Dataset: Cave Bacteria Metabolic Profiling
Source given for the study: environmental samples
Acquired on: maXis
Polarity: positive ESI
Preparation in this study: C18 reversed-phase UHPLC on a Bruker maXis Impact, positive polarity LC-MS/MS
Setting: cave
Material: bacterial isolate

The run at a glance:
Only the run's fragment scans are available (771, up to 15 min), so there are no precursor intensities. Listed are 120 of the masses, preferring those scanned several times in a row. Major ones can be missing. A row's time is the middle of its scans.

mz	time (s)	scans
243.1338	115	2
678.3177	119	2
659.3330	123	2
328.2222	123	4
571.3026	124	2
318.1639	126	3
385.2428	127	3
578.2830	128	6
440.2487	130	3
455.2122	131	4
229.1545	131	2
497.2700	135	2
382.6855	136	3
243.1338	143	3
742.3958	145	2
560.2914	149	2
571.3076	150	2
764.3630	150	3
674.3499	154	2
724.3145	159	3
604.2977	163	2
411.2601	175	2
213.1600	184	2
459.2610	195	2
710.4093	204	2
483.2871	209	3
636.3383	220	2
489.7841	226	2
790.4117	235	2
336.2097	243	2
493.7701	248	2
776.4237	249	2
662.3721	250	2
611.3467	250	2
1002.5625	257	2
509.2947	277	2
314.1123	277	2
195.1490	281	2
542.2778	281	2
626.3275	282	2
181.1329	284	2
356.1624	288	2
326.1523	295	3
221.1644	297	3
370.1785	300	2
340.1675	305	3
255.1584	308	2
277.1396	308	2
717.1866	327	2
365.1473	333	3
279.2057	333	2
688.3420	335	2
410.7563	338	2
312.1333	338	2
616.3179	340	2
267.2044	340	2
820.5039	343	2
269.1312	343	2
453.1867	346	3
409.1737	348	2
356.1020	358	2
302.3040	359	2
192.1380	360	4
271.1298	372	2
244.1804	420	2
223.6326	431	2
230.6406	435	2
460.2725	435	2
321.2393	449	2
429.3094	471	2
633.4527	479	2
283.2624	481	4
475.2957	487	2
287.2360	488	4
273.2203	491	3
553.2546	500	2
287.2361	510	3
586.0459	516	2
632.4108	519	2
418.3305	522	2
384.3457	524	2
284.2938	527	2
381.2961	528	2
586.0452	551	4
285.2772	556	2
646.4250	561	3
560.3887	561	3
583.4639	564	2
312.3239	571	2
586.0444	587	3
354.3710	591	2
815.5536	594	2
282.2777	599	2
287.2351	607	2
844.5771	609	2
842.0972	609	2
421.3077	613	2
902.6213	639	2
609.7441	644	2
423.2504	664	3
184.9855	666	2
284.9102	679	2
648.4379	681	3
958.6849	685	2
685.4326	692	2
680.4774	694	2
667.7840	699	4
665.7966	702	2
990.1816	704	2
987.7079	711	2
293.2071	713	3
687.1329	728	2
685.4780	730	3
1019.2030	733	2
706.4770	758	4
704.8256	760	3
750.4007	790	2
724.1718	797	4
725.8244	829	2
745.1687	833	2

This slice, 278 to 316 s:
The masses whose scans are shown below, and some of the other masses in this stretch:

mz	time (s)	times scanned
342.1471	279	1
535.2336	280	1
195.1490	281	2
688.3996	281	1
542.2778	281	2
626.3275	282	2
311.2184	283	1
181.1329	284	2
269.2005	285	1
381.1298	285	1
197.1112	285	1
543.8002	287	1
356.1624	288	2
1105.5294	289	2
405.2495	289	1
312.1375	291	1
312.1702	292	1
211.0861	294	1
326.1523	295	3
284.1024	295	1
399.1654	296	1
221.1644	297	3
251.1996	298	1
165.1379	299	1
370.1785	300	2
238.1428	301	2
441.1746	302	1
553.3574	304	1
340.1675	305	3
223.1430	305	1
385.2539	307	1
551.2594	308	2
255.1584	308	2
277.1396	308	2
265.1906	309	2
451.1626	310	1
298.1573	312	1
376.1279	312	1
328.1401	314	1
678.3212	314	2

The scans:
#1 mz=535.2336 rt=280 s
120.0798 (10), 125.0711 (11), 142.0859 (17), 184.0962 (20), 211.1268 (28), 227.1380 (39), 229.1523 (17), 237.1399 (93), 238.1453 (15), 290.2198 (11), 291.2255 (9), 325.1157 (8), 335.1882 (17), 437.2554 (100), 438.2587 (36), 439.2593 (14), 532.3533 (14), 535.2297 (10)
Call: Losses from the precursor: H3PO4 to 437.2554, C12H20O10 to 211.1268. No confident formula. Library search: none.

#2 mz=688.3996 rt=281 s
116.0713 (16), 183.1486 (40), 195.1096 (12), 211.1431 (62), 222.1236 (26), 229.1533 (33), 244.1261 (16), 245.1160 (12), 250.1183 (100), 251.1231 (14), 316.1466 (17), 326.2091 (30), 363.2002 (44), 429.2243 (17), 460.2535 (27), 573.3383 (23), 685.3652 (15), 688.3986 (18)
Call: Small ions: 116.0713 C5H10NO2+. No confident formula. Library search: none.

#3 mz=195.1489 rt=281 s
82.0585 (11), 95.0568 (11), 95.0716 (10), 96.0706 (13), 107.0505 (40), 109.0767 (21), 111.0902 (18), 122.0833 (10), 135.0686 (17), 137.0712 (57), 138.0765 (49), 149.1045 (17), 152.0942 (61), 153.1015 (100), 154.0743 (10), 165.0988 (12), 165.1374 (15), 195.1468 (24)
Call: Best ion formula, uncertain: C11H19N2O+. Estimated probability 0.60.
Peak assignments:
- 107.0505 C7H7O+ (C4H12N2 lost)
- 109.0767 C6H9N2+ (C5H10O lost)
- 111.0902 C6H11N2+ (C5H8O lost)
- 137.0712 C7H9N2O+ (C4H10 lost)
- 153.1015 C8H13N2O+ (C3H6 lost)
- 165.1374 C10H17N2+ (CH2O lost)

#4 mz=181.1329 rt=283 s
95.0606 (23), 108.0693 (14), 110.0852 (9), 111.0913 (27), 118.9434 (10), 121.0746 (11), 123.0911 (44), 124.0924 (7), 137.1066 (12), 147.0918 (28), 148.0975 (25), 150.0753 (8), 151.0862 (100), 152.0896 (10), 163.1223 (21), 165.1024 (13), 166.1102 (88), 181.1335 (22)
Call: Ion C10H17N2O+, likely [M+H]+ of C10H16N2O; structure open. Estimated probability 0.84.
Peak assignments:
- 95.0606 C5H7N2+ (C5H10O lost)
- 111.0913 C6H11N2+ (C4H6O lost)
- 121.0746 C7H9N2+ (C3H8O lost)
- 123.0911 C7H11N2+ (C3H6O lost)
- 137.1066 C8H13N2+ (C2H4O lost)
- 147.0918 C9H11N2+
- 151.0862 C8H11N2O+ (C2H6 lost)
- 163.1223 C10H15N2+ (H2O lost)
- 165.1024 C9H13N2O+ (CH4 lost)
- 181.1335 C10H17N2O+ precursor

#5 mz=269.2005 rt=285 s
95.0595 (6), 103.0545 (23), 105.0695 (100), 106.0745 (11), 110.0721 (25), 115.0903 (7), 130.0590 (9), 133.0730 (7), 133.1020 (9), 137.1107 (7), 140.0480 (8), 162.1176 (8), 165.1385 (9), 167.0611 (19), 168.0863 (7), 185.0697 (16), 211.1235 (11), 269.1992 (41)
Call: Formula candidates: C18H25N2+, score 0.22. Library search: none.

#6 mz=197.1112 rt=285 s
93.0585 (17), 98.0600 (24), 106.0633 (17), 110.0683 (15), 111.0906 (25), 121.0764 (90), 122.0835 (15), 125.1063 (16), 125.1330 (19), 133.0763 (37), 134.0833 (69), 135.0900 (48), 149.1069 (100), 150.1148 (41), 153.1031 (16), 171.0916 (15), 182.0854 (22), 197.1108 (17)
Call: Losses from the precursor: CH4S to 149.1069. Formula candidates: C10H17N2S+, score 0.38. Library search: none.

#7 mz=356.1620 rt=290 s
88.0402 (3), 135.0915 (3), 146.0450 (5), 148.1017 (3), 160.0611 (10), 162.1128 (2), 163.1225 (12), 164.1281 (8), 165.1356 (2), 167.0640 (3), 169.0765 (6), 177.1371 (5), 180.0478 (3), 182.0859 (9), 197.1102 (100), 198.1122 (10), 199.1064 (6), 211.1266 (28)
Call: Formula candidates: C16H26N3O4S+, score 0.32. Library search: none.

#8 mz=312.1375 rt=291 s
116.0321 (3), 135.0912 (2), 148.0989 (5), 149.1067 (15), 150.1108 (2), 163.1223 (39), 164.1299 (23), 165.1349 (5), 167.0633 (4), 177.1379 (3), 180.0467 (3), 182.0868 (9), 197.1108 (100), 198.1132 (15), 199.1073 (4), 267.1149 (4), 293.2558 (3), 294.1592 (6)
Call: Ion C14H22N3O3S+, likely [M+H]+ of C14H21N3O3S; structure open. Estimated probability 0.86.
Peak assignments:
- 149.1067 C9H13N2+
- 163.1223 C10H15N2+
- 164.1299 C7H18NO3+
- 167.0633 C8H11N2S+
- 197.1108 C10H17N2S+
- 199.1073 C9H15N2O3+
- 267.1149 C13H19N2O2S+ (CH3NO lost)

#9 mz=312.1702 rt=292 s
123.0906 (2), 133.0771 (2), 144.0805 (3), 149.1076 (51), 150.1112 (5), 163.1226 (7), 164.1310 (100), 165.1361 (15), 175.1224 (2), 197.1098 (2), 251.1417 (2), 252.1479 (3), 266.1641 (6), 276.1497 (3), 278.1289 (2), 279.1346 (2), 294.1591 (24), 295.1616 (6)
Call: Composition C18H22N3O2+; not identified further. Estimated probability 0.96. Likely class: Indoles and derivatives.
Peak assignments:
- 149.1076 C9H13N2+
- 163.1226 C10H15N2+
- 266.1641 C17H20N3+ (CH2O2 lost)
- 294.1591 C18H20N3O+ (H2O lost)

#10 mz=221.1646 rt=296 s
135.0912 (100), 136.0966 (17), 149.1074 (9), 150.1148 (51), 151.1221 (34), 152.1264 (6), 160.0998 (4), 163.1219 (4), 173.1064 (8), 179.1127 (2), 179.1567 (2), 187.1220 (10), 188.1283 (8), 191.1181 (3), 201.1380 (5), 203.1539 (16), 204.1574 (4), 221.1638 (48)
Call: Ion C13H21N2O+, likely [M+H]+ of C13H20N2O; structure open. Estimated probability 0.97. Likely class: Diazines.
Peak assignments:
- 135.0912 C8H11N2+ (C5H10O lost)
- 149.1074 C9H13N2+ (C4H8O lost)
- 151.1221 C9H15N2+ (C4H6O lost)
- 173.1064 C11H13N2+
- 187.1220 C12H15N2+
- 203.1539 C13H19N2+ (H2O lost)
- 221.1638 C13H21N2O+ precursor

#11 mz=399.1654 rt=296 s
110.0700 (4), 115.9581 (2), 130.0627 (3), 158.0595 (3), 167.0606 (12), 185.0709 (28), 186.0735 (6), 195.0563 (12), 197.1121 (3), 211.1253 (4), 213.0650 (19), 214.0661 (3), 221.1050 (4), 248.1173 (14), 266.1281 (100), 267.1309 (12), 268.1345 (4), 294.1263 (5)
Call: Ion C20H23N4O5+, likely [M+H]+ of C20H22N4O5; structure open. Estimated probability 0.96.
Peak assignments:
- 167.0606 C11H7N2+
- 185.0709 C11H9N2O+
- 195.0563 C12H7N2O+
- 211.1253 C14H15N2+
- 213.0650 C12H9N2O2+
- 248.1173 C16H14N3+
- 266.1281 C16H16N3O+
- 294.1263 C17H16N3O2+
Chance of each structure for C20H22N4O5 [M+H]+:
- 0.20 CC(C)C(NC(=O)c1cc2c(cn1)[nH]c1ccccc12)C(=O)NC(CO)C(=O)O (in silico)
- 0.80 other

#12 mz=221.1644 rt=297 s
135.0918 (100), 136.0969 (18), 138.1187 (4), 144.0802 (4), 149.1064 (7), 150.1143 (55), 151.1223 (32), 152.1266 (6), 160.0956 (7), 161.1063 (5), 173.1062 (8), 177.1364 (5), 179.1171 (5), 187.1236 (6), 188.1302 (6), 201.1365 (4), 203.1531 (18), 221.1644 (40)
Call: Ion C13H21N2O+, likely [M+H]+ of C13H20N2O; structure open. Estimated probability 0.96. Likely class: Diazines.
Peak assignments:
- 135.0918 C8H11N2+ (C5H10O lost)
- 149.1064 C9H13N2+ (C4H8O lost)
- 151.1223 C9H15N2+ (C4H6O lost)
- 161.1063 C10H13N2+ (C3H8O lost)
- 173.1062 C11H13N2+
- 179.1171 C10H15N2O+ (C3H6 lost)
- 187.1236 C12H15N2+
- 203.1531 C13H19N2+ (H2O lost)
- 221.1644 C13H21N2O+ precursor

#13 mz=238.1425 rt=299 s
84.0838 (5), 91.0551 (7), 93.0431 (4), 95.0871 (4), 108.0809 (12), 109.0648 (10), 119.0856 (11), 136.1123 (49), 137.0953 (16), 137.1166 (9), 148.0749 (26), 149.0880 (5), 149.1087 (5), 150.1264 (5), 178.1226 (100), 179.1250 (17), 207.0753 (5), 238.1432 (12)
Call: Ion C13H20NO3+, likely [M+H]+ of C13H19NO3; structure open. Estimated probability 0.83.
Peak assignments:
- 91.0551 C7H7+
- 95.0871 C7H11+
- 108.0809 C7H10N+
- 109.0648 C7H9O+
- 119.0856 C9H11+
- 136.1123 C9H14N+
- 137.0953 C9H13O+
- 148.0749 C9H10NO+ (C4H10O2 lost)
- 150.1264 C10H16N+ (C3H4O3 lost)
- 178.1226 C11H16NO+ (C2H4O2 lost)
- 238.1432 C13H20NO3+ precursor

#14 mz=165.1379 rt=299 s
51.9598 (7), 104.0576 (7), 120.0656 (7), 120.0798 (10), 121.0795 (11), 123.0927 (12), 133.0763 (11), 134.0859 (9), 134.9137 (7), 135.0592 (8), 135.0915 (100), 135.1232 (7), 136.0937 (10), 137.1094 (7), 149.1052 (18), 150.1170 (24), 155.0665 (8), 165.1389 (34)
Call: Ion C10H17N2+, likely [M+H]+ of C10H16N2; structure open. Estimated probability 0.84.
Peak assignments:
- 120.0798 C8H10N+ (C2H7N lost)
- 123.0927 C7H11N2+ (C3H6 lost)
- 135.0915 C8H11N2+ (C2H6 lost)
- 165.1389 C10H17N2+ precursor
Chance of each structure for C10H16N2 [M+H]+:
- 0.11 1-N,1-N,4-N,4-N-tetramethylbenzene-1,4-diamine, CN(C)c1ccc(N(C)C)cc1
- 0.05 Triethylpyrazine, CCc1cnc(CC)c(CC)n1
- 0.04 3,5-Dimethyl-2-isobutylpyrazine, Cc1cnc(CC(C)C)c(C)n1
- 0.80 other

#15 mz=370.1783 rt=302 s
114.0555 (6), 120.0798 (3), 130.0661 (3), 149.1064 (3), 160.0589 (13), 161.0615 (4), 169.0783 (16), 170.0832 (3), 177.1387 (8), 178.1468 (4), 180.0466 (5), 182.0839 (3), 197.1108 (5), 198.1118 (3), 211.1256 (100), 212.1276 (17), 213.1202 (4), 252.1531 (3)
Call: Small ions: 114.0555 C5H8NO2+. Formula candidates: C17H28N3O4S+, score 0.11. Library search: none.

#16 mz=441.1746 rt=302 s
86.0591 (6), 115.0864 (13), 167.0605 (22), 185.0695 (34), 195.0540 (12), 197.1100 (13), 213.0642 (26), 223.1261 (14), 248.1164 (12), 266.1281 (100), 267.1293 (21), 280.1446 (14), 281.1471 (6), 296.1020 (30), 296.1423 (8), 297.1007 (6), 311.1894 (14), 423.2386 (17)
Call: Ion C22H25N4O6+, likely [M+H]+ of C22H24N4O6; structure open. Estimated probability 0.91. Likely class: Carboxylic acids and derivatives.
Peak assignments:
- 86.0591 C4H8NO+
- 115.0864 C5H11N2O+
- 167.0605 C11H7N2+
- 185.0695 C11H9N2O+
- 195.0540 C12H7N2O+
- 248.1164 C16H14N3+
- 266.1281 C16H16N3O+
- 280.1446 C17H18N3O+
- 296.1020 C16H14N3O3+
- 296.1423 C17H18N3O2+
- 311.1894 C18H23N4O+
Chance of each structure for C22H24N4O6 [M+H]+:
- 0.22 CC(C)C(NC(=O)c1cc2c(cn1)[nH]c1ccccc12)C(=O)NC(CCC(=O)O)C(=O)O (in silico)
- 0.78 other

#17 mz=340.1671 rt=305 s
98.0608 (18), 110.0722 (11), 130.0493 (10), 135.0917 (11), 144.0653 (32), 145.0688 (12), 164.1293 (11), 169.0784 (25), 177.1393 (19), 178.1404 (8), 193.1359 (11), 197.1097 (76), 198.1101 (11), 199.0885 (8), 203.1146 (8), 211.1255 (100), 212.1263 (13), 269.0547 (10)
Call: Best ion formula, uncertain: C19H22N3O3+. A better scan would help confirm this. Estimated probability 0.54.
Peak assignments:
- 98.0608 C5H8NO+
- 110.0722 C5H8N3+
- 130.0493 C5H8NO3+
- 135.0917 C8H11N2+
- 144.0653 C6H10NO3+
- 177.1393 C11H17N2+
- 193.1359 C11H17N2O+
- 197.1097 C13H13N2+
- 199.0885 C12H11N2O+
- 211.1255 C14H15N2+

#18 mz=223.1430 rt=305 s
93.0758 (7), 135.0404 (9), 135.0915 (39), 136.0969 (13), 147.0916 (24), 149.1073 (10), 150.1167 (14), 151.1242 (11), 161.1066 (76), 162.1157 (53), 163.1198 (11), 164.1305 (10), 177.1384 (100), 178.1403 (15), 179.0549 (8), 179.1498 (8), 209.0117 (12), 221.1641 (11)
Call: Composition C12H19N2O2+; not identified further. Estimated probability 0.94.
Peak assignments:
- 135.0915 C8H11N2+ (C4H8O2 lost)
- 147.0916 C9H11N2+ (C3H8O2 lost)
- 149.1073 C9H13N2+ (C3H6O2 lost)
- 151.1242 C9H15N2+ (C3H4O2 lost)
- 161.1066 C10H13N2+ (C2H6O2 lost)
- 177.1384 C11H17N2+ (CH2O2 lost)

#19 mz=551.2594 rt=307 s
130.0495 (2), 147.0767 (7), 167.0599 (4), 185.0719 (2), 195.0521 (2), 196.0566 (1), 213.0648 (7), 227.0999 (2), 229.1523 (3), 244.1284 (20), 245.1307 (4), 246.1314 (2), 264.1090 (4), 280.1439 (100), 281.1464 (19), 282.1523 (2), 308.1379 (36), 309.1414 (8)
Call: Ion C28H35N6O6+, likely [M+H]+ of C28H34N6O6; structure open. Estimated probability 0.94. Likely class: Carboxylic acids and derivatives.
Peak assignments:
- 147.0767 C5H11N2O3+
- 213.0648 C12H9N2O2+
- 244.1284 C10H18N3O4+
- 264.1090 C11H14N5O3+

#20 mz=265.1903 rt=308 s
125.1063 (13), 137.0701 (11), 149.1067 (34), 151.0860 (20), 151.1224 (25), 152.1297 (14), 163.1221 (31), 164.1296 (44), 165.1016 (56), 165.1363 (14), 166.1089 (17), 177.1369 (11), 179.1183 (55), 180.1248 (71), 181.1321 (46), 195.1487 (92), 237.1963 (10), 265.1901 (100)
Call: Best ion formula, uncertain: C15H25N2O2+. Estimated probability 0.79.
Peak assignments:
- 125.1063 C7H13N2+
- 137.0701 C7H9N2O+
- 149.1067 C9H13N2+
- 151.0860 C8H11N2O+
- 151.1224 C9H15N2+
- 163.1221 C10H15N2+
- 165.1016 C9H13N2O+
- 177.1369 C11H17N2+ (C4H8O2 lost)
- 179.1183 C10H15N2O+ (C5H10O lost)
- 181.1321 C10H17N2O+ (C5H8O lost)
- 195.1487 C11H19N2O+ (C4H6O lost)
- 237.1963 C14H25N2O+ (CO lost)
- 265.1901 C15H25N2O2+ precursor

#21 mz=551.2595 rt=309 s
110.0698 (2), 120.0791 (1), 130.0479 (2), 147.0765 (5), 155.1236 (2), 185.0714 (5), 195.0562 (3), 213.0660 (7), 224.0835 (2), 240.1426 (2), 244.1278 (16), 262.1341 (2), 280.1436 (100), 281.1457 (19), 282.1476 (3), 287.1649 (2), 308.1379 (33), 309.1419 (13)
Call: Ion C28H35N6O6+, likely [M+H]+ of C28H34N6O6; structure open. Estimated probability 0.94. Likely class: Carboxylic acids and derivatives.
Peak assignments:
- 147.0765 C5H11N2O3+
- 185.0714 C11H9N2O+
- 213.0660 C12H9N2O2+

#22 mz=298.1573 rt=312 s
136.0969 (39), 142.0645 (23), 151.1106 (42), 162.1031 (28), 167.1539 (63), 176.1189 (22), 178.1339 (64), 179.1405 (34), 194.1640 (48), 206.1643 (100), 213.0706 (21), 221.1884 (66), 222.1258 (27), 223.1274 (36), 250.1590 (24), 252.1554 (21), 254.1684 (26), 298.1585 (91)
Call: Formula C14H23N3O2S ([M+H]+), rings plus double bonds: 5. No structure assigned.
Peak assignments:
- 142.0645 C10H8N+
- 162.1031 C9H12N3+
- 167.1539 C10H19N2+
- 176.1189 C10H14N3+
- 178.1339 C10H16N3+
- 194.1640 C11H20N3+
- 206.1643 C12H20N3+ (C2H4O2S lost)
- 213.0706 C9H13N2O2S+ (C5H11N lost)
- 223.1274 C12H19N2S+ (C2H5NO2 lost)
- 252.1554 C13H22N3S+ (CH2O2 lost)
- 254.1684 C13H24N3S+ (CO2 lost)
- 298.1585 C14H24N3O2S+ precursor

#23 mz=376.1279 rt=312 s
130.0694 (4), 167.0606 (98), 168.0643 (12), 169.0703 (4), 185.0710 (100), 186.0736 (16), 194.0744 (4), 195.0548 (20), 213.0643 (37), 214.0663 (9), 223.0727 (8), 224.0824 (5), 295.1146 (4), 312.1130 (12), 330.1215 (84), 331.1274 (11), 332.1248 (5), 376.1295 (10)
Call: Ion C21H18N3O4+, likely [M+H]+ of C21H17N3O4; structure open. Estimated probability 0.97.
Peak assignments:
- 167.0606 C11H7N2+
- 185.0710 C11H9N2O+
- 195.0548 C12H7N2O+
- 213.0643 C12H9N2O2+
- 223.0727 C10H11N2O4+
- 224.0824 C13H10N3O+
- 312.1130 C20H14N3O+ (CH2O2 + H2O lost)
- 330.1215 C20H16N3O2+ (CH2O2 lost)
- 376.1295 C21H18N3O4+ precursor
Chance of each structure for C21H17N3O4 [M+H]+:
- 0.17 O=C(NC(Cc1ccc(O)cc1)C(=O)O)c1cc2c(cn1)[nH]c1ccccc12
- 0.16 O=C(NC(Cc1ccc(O)cc1)C(=O)O)c1nccc2c1[nH]c1ccccc12 (in silico)
- 0.67 other

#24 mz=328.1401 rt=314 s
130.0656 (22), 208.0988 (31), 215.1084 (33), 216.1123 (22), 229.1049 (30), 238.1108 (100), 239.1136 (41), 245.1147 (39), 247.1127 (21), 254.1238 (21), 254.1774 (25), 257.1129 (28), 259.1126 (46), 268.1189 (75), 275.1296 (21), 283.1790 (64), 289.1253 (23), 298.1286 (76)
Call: Losses from the precursor: CH2O to 298.1286, C2H4O2 to 268.1189. No confident formula. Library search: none.

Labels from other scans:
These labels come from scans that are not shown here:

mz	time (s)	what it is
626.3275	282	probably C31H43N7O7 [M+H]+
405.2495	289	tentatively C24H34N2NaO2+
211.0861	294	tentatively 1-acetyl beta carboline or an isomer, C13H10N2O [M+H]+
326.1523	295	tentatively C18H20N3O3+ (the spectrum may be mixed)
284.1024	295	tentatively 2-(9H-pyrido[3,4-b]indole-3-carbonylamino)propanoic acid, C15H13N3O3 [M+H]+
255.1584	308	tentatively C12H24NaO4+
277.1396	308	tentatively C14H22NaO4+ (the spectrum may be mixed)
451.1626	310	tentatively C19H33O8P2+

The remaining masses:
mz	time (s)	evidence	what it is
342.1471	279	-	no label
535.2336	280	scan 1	no label
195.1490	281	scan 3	tentatively C11H19N2O+
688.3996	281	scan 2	no label
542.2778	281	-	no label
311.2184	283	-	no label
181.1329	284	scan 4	probably C10H16N2O [M+H]+
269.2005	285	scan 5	no label
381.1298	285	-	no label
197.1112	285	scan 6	no label
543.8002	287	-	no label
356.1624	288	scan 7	no label
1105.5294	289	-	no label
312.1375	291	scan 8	probably C14H21N3O3S [M+H]+
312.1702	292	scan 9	C18H22N3O2+
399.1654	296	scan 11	probably C20H22N4O5 [M+H]+
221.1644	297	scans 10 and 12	probably C13H20N2O [M+H]+
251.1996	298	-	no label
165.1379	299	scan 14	probably C10H16N2 [M+H]+
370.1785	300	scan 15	no label
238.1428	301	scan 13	probably C13H19NO3 [M+H]+
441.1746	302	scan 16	probably C22H24N4O6 [M+H]+
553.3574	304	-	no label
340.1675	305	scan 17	tentatively C19H22N3O3+
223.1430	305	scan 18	C12H19N2O2+
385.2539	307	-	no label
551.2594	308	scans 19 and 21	probably C28H34N6O6 [M+H]+
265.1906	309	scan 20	tentatively C15H25N2O2+
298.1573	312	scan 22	probably C14H23N3O2S [M+H]+
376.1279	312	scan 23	probably C21H17N3O4 [M+H]+
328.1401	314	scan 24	no label
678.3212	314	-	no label